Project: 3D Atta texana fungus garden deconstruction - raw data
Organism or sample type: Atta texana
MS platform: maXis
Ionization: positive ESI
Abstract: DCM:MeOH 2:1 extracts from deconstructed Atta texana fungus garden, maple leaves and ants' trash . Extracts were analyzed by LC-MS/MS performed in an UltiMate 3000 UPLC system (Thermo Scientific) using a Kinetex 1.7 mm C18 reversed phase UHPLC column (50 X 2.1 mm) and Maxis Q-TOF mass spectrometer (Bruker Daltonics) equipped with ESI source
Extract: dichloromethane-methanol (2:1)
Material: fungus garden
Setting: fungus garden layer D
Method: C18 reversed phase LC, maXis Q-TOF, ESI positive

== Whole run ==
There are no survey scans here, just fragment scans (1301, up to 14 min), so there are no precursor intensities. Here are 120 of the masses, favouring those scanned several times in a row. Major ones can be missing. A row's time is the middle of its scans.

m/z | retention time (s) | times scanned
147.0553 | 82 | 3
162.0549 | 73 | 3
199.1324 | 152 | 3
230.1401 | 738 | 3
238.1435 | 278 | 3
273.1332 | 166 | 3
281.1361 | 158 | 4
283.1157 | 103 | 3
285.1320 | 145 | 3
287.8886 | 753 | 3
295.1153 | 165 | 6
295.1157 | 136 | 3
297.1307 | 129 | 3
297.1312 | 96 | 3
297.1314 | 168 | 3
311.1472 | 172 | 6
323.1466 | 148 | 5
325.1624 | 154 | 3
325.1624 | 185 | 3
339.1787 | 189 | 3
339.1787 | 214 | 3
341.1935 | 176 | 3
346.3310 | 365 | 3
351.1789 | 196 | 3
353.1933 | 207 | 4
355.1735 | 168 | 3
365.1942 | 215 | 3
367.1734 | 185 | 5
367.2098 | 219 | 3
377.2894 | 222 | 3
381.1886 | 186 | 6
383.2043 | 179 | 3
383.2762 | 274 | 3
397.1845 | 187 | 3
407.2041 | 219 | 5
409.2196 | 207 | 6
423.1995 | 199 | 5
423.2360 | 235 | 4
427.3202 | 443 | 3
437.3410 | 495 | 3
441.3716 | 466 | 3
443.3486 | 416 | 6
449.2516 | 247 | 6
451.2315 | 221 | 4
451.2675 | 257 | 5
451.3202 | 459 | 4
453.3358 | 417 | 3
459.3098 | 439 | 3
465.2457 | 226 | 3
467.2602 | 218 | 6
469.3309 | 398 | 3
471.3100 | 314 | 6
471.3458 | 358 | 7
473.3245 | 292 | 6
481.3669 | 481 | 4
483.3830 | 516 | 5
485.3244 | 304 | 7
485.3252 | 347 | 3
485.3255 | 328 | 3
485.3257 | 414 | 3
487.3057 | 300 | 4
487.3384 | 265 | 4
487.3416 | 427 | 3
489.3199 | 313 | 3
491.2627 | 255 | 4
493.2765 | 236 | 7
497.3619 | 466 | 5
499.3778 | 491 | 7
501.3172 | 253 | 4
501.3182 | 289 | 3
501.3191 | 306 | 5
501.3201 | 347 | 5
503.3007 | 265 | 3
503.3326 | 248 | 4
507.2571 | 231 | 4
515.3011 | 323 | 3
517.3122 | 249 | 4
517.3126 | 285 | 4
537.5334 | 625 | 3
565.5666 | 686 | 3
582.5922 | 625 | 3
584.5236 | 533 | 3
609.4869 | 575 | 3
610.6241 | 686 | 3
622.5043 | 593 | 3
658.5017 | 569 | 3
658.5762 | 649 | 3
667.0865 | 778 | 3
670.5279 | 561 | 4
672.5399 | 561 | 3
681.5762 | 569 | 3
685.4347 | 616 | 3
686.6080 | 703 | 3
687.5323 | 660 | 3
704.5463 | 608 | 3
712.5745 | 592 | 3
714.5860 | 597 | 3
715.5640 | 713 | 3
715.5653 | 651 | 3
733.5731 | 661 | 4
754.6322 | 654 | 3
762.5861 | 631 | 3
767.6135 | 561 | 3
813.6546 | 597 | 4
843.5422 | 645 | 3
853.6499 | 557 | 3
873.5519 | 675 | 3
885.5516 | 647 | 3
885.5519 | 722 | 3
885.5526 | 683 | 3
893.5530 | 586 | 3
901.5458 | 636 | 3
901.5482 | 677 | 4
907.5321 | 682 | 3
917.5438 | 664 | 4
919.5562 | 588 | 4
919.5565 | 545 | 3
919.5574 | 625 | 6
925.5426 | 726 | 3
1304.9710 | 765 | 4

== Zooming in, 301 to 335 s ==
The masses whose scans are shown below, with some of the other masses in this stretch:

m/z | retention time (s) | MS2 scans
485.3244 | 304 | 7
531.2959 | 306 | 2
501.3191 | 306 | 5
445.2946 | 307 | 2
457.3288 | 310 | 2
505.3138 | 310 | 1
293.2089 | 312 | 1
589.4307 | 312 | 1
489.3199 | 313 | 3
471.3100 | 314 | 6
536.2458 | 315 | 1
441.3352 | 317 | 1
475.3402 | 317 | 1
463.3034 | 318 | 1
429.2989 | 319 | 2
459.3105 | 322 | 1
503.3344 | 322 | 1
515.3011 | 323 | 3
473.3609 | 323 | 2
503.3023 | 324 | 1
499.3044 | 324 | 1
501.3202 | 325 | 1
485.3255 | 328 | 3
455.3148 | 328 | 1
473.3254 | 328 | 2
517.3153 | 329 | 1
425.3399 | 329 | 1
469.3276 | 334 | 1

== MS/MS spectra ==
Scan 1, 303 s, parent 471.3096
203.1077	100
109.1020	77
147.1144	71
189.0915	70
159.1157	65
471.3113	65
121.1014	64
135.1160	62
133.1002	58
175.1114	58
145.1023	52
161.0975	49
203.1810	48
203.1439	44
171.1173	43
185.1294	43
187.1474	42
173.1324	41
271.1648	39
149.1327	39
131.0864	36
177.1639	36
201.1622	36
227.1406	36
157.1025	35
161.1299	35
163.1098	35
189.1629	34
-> Best ion formula, uncertain: C29H43O5+.
Annotated peaks: 109.1020 = C8H13+; 131.0864 = C10H11+; 149.1327 = C11H17+; 171.1173 = C13H15+; 173.1324 = C13H17+; 175.1114 = C12H15O+; 177.1639 = C13H21+; 187.1474 = C14H19+; 189.0915 = C12H13O2+; 189.1629 = C14H21+; 203.1439 = C14H19O+; 471.3113 = C29H43O5+ (precursor)

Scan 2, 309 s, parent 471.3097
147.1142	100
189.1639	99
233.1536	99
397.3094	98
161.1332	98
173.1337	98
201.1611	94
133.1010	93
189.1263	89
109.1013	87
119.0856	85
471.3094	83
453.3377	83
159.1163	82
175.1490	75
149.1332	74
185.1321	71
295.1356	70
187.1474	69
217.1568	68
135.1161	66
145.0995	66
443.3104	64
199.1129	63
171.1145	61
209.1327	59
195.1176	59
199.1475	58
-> Best ion formula, uncertain: C29H43O5+.
Annotated peaks: 109.1013 = C8H13+; 119.0856 = C9H11+; 149.1332 = C11H17+; 159.1163 = C12H15+; 161.1332 = C12H17+; 175.1490 = C13H19+; 185.1321 = C14H17+; 187.1474 = C14H19+; 189.1263 = C13H17O+; 189.1639 = C14H21+; 195.1176 = C15H15+; 199.1475 = C15H19+; 209.1327 = C16H17+; 233.1536 = C15H21O2+; 397.3094 = C27H41O2+ (C2H2O3 lost); 471.3094 = C29H43O5+ (precursor)

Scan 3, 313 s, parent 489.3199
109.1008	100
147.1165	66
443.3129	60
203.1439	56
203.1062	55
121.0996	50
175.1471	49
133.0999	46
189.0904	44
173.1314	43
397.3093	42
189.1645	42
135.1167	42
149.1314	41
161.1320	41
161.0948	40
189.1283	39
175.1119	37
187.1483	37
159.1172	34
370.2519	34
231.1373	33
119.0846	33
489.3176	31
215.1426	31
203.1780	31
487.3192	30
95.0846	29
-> Composition C29H45O6+; not identified further. Another ion of the same compound would help confirm this.
Annotated peaks: 95.0846 = C7H11+; 109.1008 = C8H13+; 119.0846 = C9H11+; 147.1165 = C11H15+; 149.1314 = C11H17+; 159.1172 = C12H15+; 161.1320 = C12H17+; 173.1314 = C13H17+; 175.1119 = C12H15O+; 175.1471 = C13H19+; 187.1483 = C14H19+; 189.0904 = C12H13O2+; 189.1645 = C14H21+; 203.1062 = C13H15O2+; 203.1439 = C14H19O+; 215.1426 = C15H19O+; 231.1373 = C15H19O2+; 397.3093 = C27H41O2+ (C2H4O4 lost); 443.3129 = C28H43O4+ (CH2O2 lost); 489.3176 = C29H45O6+ (precursor)

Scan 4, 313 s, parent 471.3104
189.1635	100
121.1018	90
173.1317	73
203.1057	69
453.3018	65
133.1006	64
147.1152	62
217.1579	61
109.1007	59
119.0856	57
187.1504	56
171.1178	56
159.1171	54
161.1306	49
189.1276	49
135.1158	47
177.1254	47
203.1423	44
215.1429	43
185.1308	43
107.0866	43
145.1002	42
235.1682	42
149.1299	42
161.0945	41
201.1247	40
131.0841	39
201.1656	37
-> Composition C29H43O5+; not identified further.
Annotated peaks: 109.1007 = C8H13+; 119.0856 = C9H11+; 159.1171 = C12H15+; 173.1317 = C13H17+; 189.1276 = C13H17O+; 189.1635 = C14H21+; 203.1057 = C13H15O2+; 203.1423 = C14H19O+; 215.1429 = C15H19O+; 217.1579 = C15H21O+; 235.1682 = C15H23O2+; 453.3018 = C29H41O4+ (H2O lost)

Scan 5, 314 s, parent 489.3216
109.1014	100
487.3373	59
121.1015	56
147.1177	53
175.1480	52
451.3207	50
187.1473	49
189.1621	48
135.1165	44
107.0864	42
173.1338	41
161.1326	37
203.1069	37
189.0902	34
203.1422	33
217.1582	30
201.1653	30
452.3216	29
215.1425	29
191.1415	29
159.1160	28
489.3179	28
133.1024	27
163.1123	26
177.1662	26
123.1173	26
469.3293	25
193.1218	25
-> Best ion formula, uncertain: C29H45O6+. A better scan would help confirm this.
Annotated peaks: 109.1014 = C8H13+; 123.1173 = C9H15+; 159.1160 = C12H15+; 161.1326 = C12H17+; 163.1123 = C11H15O+; 175.1480 = C13H19+; 187.1473 = C14H19+; 189.0902 = C12H13O2+; 193.1218 = C12H17O2+; 203.1069 = C13H15O2+; 203.1422 = C14H19O+; 215.1425 = C15H19O+; 217.1582 = C15H21O+; 489.3179 = C29H45O6+ (precursor)

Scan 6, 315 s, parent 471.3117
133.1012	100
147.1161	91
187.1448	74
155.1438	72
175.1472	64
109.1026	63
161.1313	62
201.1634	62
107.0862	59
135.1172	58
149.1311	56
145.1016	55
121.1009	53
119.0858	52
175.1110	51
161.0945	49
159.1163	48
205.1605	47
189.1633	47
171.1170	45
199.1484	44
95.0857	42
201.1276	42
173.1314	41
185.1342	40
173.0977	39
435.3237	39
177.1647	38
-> Composition C29H43O5+; not identified further. A better scan would help confirm this.
Annotated peaks: 95.0857 = C7H11+; 107.0862 = C8H11+; 119.0858 = C9H11+; 147.1161 = C11H15+; 155.1438 = C10H19O+; 159.1163 = C12H15+; 161.1313 = C12H17+; 171.1170 = C13H15+; 173.1314 = C13H17+; 175.1110 = C12H15O+; 175.1472 = C13H19+; 189.1633 = C14H21+; 199.1484 = C15H19+; 201.1276 = C14H17O+; 201.1634 = C15H21+

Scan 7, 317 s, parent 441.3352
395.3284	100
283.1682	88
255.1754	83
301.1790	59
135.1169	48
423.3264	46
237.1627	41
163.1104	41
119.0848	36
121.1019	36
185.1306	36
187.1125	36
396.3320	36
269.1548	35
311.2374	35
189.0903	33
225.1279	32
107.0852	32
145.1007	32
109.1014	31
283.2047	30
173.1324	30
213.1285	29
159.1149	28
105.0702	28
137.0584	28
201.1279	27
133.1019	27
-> Composition C29H45O3+; not identified further.
Annotated peaks: 105.0702 = C8H9+; 107.0852 = C8H11+; 109.1014 = C8H13+; 119.0848 = C9H11+; 173.1324 = C13H17+; 187.1125 = C13H15O+; 189.0903 = C12H13O2+; 201.1279 = C14H17O+; 225.1279 = C16H17O+; 237.1627 = C18H21+; 255.1754 = C18H23O+ (C11H22O2 lost); 283.1682 = C19H23O2+ (C10H22O lost); 283.2047 = C20H27O+ (C9H18O2 lost); 301.1790 = C19H25O3+ (C10H20 lost); 311.2374 = C22H31O+ (C7H14O2 lost); 395.3284 = C28H43O+ (CH2O2 lost); 423.3264 = C29H43O2+ (H2O lost)

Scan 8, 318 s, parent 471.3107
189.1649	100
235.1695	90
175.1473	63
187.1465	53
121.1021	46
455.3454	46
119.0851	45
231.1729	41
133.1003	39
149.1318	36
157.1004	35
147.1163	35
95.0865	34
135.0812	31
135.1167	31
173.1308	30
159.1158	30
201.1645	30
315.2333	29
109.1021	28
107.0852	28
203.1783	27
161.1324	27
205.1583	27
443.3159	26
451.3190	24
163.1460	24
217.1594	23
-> Best ion formula, uncertain: C29H43O5+.
Annotated peaks: 107.0852 = C8H11+; 119.0851 = C9H11+; 135.0812 = C9H11O+; 147.1163 = C11H15+; 149.1318 = C11H17+; 157.1004 = C12H13+; 159.1158 = C12H15+; 161.1324 = C12H17+; 175.1473 = C13H19+; 201.1645 = C15H21+; 203.1783 = C15H23+; 205.1583 = C14H21O+; 217.1594 = C15H21O+; 231.1729 = C16H23O+; 235.1695 = C15H23O2+; 443.3159 = C28H43O4+ (CO lost)

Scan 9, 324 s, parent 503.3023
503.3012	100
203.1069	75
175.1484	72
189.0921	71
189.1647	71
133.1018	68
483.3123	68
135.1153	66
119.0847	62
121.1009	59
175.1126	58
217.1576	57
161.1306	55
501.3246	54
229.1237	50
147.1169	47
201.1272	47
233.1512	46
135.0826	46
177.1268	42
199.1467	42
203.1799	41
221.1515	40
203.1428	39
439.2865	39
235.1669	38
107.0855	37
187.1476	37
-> Best ion formula, uncertain: C29H43O7+. A better scan would help confirm this.

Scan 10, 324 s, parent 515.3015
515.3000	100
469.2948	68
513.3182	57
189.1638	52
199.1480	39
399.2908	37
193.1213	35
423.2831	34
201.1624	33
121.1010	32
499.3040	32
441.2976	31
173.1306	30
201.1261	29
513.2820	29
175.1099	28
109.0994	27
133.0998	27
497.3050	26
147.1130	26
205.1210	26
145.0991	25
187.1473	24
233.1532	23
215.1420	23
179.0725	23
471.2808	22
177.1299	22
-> Best ion formula, uncertain: C30H43O7+.

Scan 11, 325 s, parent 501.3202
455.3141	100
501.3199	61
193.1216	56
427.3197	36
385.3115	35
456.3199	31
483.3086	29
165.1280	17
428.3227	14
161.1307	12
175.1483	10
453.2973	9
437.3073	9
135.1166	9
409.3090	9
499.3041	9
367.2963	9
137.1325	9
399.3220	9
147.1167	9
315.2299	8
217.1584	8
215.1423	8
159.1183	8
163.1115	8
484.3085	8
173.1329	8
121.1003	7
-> C30H45O6+; most likely C30H44O6 as [M+H]+. No structure assigned.
Annotated peaks: 137.1325 = C10H17+; 147.1167 = C11H15+; 163.1115 = C11H15O+; 165.1280 = C11H17O+; 173.1329 = C13H17+; 175.1483 = C13H19+; 193.1216 = C12H17O2+; 215.1423 = C15H19O+; 217.1584 = C15H21O+; 385.3115 = C26H41O2+ (C4H4O4 lost); 409.3090 = C28H41O2+ (C2H4O4 lost); 427.3197 = C28H43O3+ (C2H2O3 lost); 453.2973 = C29H41O4+ (CH4O2 lost); 455.3141 = C29H43O4+ (CH2O2 lost); 483.3086 = C30H43O5+ (H2O lost); 501.3199 = C30H45O6+ (precursor)

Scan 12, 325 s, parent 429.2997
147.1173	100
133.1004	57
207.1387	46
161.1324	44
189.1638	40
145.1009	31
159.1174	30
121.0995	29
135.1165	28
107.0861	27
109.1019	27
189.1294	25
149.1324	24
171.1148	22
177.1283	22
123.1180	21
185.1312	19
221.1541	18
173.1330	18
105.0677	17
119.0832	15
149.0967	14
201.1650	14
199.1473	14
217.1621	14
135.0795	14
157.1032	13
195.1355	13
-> Composition C27H41O4+; not identified further. Class: Prenol lipids.
Annotated peaks: 107.0861 = C8H11+; 109.1019 = C8H13+; 135.0795 = C9H11O+; 147.1173 = C11H15+; 149.0967 = C10H13O+; 149.1324 = C11H17+; 159.1174 = C12H15+; 161.1324 = C12H17+; 173.1330 = C13H17+; 189.1638 = C14H21+; 199.1473 = C15H19+; 207.1387 = C13H19O2+; 221.1541 = C14H21O2+

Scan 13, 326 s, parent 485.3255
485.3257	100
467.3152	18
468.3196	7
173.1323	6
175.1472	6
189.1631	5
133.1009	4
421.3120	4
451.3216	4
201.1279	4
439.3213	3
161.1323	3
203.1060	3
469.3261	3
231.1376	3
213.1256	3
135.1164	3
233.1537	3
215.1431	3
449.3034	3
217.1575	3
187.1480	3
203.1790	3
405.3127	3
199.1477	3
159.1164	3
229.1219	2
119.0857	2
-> C30H45O5+; most likely C30H44O5 as [M+H]+. No structure assigned.
Annotated peaks: 119.0857 = C9H11+; 159.1164 = C12H15+; 161.1323 = C12H17+; 173.1323 = C13H17+; 175.1472 = C13H19+; 187.1480 = C14H19+; 189.1631 = C14H21+; 199.1477 = C15H19+; 201.1279 = C14H17O+; 203.1060 = C13H15O2+; 203.1790 = C15H23+; 215.1431 = C15H19O+; 217.1575 = C15H21O+; 229.1219 = C15H17O2+; 231.1376 = C15H19O2+; 233.1537 = C15H21O2+; 439.3213 = C29H43O3+ (CH2O2 lost); 449.3034 = C30H41O3+ (2 H2O lost); 467.3152 = C30H43O4+ (H2O lost); 485.3257 = C30H45O5+ (precursor)

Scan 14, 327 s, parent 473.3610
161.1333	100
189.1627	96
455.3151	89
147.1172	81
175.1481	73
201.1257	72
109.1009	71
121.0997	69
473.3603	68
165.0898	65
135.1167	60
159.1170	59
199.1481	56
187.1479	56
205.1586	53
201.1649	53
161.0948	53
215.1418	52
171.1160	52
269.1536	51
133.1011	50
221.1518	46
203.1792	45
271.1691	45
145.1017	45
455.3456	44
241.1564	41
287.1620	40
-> Composition C30H49O4+; not identified further.
Annotated peaks: 109.1009 = C8H13+; 147.1172 = C11H15+; 159.1170 = C12H15+; 161.1333 = C12H17+; 171.1160 = C13H15+; 175.1481 = C13H19+; 187.1479 = C14H19+; 189.1627 = C14H21+; 199.1481 = C15H19+; 203.1792 = C15H23+; 205.1586 = C14H21O+; 215.1418 = C15H19O+; 271.1691 = C18H23O2+; 473.3603 = C30H49O4+ (precursor)

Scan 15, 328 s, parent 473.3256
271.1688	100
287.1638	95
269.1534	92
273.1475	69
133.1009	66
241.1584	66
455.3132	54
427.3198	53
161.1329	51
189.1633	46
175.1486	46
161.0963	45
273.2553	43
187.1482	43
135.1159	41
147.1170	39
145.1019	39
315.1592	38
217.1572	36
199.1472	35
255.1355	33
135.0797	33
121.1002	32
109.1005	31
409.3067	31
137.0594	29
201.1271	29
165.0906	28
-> Composition C29H45O5+; not identified further.
Annotated peaks: 109.1005 = C8H13+; 135.0797 = C9H11O+; 137.0594 = C8H9O2+; 147.1170 = C11H15+; 161.0963 = C11H13O+; 161.1329 = C12H17+; 165.0906 = C10H13O2+; 175.1486 = C13H19+; 187.1482 = C14H19+; 189.1633 = C14H21+; 199.1472 = C15H19+; 201.1271 = C14H17O+; 241.1584 = C17H21O+; 269.1534 = C18H21O2+; 271.1688 = C18H23O2+; 273.1475 = C17H21O3+; 287.1638 = C18H23O3+ (C11H22O2 lost); 315.1592 = C19H23O4+ (C10H22O lost); 427.3198 = C28H43O3+ (CH2O2 lost); 455.3132 = C29H43O4+ (H2O lost)

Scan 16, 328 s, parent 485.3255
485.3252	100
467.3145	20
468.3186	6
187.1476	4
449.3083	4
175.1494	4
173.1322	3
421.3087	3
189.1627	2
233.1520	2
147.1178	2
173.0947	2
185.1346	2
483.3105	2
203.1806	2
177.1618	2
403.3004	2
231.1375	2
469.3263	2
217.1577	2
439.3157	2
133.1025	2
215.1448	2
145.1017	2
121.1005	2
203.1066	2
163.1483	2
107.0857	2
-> Composition C30H45O5+; not identified further.
Annotated peaks: 107.0857 = C8H11+; 163.1483 = C12H19+; 173.1322 = C13H17+; 187.1476 = C14H19+; 189.1627 = C14H21+; 203.1066 = C13H15O2+; 217.1577 = C15H21O+; 231.1375 = C15H19O2+; 403.3004 = C29H39O+; 421.3087 = C29H41O2+ (CH2O2 + H2O lost); 467.3145 = C30H43O4+ (H2O lost); 485.3252 = C30H45O5+ (precursor)

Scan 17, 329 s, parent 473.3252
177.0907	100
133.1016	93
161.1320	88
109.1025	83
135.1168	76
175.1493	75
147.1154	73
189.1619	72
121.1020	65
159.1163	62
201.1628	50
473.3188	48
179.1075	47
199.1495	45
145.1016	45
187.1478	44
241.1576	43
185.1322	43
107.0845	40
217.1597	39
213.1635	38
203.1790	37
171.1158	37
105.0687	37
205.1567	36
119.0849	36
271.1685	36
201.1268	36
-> Composition C29H45O5+; not identified further.
Possible structures for C29H44O5 [M+H]+ (probability): CC(=O)C1CCC2(C(=O)O)CCC3(C)C(CCC4C5(C)CCC(=O)C(C)(C)C5C(O)CC43C)C12 (0.19); something else (0.81)
Annotated peaks: 107.0845 = C8H11+; 119.0849 = C9H11+; 159.1163 = C12H15+; 161.1320 = C12H17+; 171.1158 = C13H15+; 177.0907 = C11H13O2+; 179.1075 = C11H15O2+; 185.1322 = C14H17+; 187.1478 = C14H19+; 201.1268 = C14H17O+; 201.1628 = C15H21+; 203.1790 = C15H23+; 213.1635 = C16H21+; 241.1576 = C17H21O+; 271.1685 = C18H23O2+

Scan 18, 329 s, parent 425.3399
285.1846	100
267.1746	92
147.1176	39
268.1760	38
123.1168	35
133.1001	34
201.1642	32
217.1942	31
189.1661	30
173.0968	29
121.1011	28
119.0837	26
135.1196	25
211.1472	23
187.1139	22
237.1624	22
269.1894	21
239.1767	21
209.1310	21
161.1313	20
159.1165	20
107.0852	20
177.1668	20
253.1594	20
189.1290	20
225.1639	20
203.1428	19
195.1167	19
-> Best ion formula, uncertain: C29H45O2+.
Annotated peaks: 107.0852 = C8H11+; 123.1168 = C9H15+; 147.1176 = C11H15+; 159.1165 = C12H15+; 173.0968 = C12H13O+; 195.1167 = C15H15+; 201.1642 = C15H21+; 203.1428 = C14H19O+; 211.1472 = C16H19+; 217.1942 = C16H25+; 225.1639 = C17H21+; 237.1624 = C18H21+ (C11H24O2 lost); 253.1594 = C18H21O+ (C11H24O lost); 267.1746 = C19H23O+ (C10H22O lost); 269.1894 = C19H25O+ (C10H20O lost); 285.1846 = C19H25O2+ (C10H20 lost)

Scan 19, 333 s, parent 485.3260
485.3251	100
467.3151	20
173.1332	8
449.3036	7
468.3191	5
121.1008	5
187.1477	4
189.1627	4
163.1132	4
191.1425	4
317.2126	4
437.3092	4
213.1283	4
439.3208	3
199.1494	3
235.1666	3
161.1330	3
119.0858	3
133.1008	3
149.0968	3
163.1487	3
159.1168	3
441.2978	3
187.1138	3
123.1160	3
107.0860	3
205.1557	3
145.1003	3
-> C30H45O5+; most likely C30H44O5 as [M+H]+. No structure assigned.
Annotated peaks: 107.0860 = C8H11+; 119.0858 = C9H11+; 123.1160 = C9H15+; 149.0968 = C10H13O+; 159.1168 = C12H15+; 161.1330 = C12H17+; 163.1487 = C12H19+; 173.1332 = C13H17+; 187.1477 = C14H19+; 189.1627 = C14H21+; 191.1425 = C13H19O+; 213.1283 = C15H17O+; 439.3208 = C29H43O3+ (CH2O2 lost); 441.2978 = C28H41O4+ (C2H4O lost); 449.3036 = C30H41O3+ (2 H2O lost); 467.3151 = C30H43O4+ (H2O lost); 485.3251 = C30H45O5+ (precursor)

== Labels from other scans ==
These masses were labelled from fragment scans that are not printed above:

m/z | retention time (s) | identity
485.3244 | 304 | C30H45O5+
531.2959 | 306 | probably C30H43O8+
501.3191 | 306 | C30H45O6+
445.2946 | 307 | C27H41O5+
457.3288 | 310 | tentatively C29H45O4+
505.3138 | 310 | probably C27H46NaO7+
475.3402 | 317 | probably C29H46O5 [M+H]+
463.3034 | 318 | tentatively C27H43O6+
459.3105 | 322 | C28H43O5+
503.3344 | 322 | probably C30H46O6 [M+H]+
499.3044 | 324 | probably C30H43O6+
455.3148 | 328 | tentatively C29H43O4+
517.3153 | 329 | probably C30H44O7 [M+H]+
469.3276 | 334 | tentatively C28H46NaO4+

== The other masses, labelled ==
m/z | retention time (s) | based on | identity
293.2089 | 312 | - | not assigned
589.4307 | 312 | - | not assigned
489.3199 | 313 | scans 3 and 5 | probably C29H45O6+
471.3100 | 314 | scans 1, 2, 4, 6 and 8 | tentatively C29H43O5+
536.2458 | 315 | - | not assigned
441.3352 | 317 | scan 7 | C29H45O3+
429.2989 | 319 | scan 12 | C27H41O4+
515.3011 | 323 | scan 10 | tentatively C30H43O7+
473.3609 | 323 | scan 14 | C30H49O4+
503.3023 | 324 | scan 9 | tentatively C29H43O7+
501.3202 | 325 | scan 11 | probably C30H44O6 [M+H]+
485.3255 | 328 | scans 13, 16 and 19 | probably C30H44O5 [M+H]+
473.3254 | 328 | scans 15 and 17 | C29H45O5+
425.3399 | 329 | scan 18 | tentatively C29H45O2+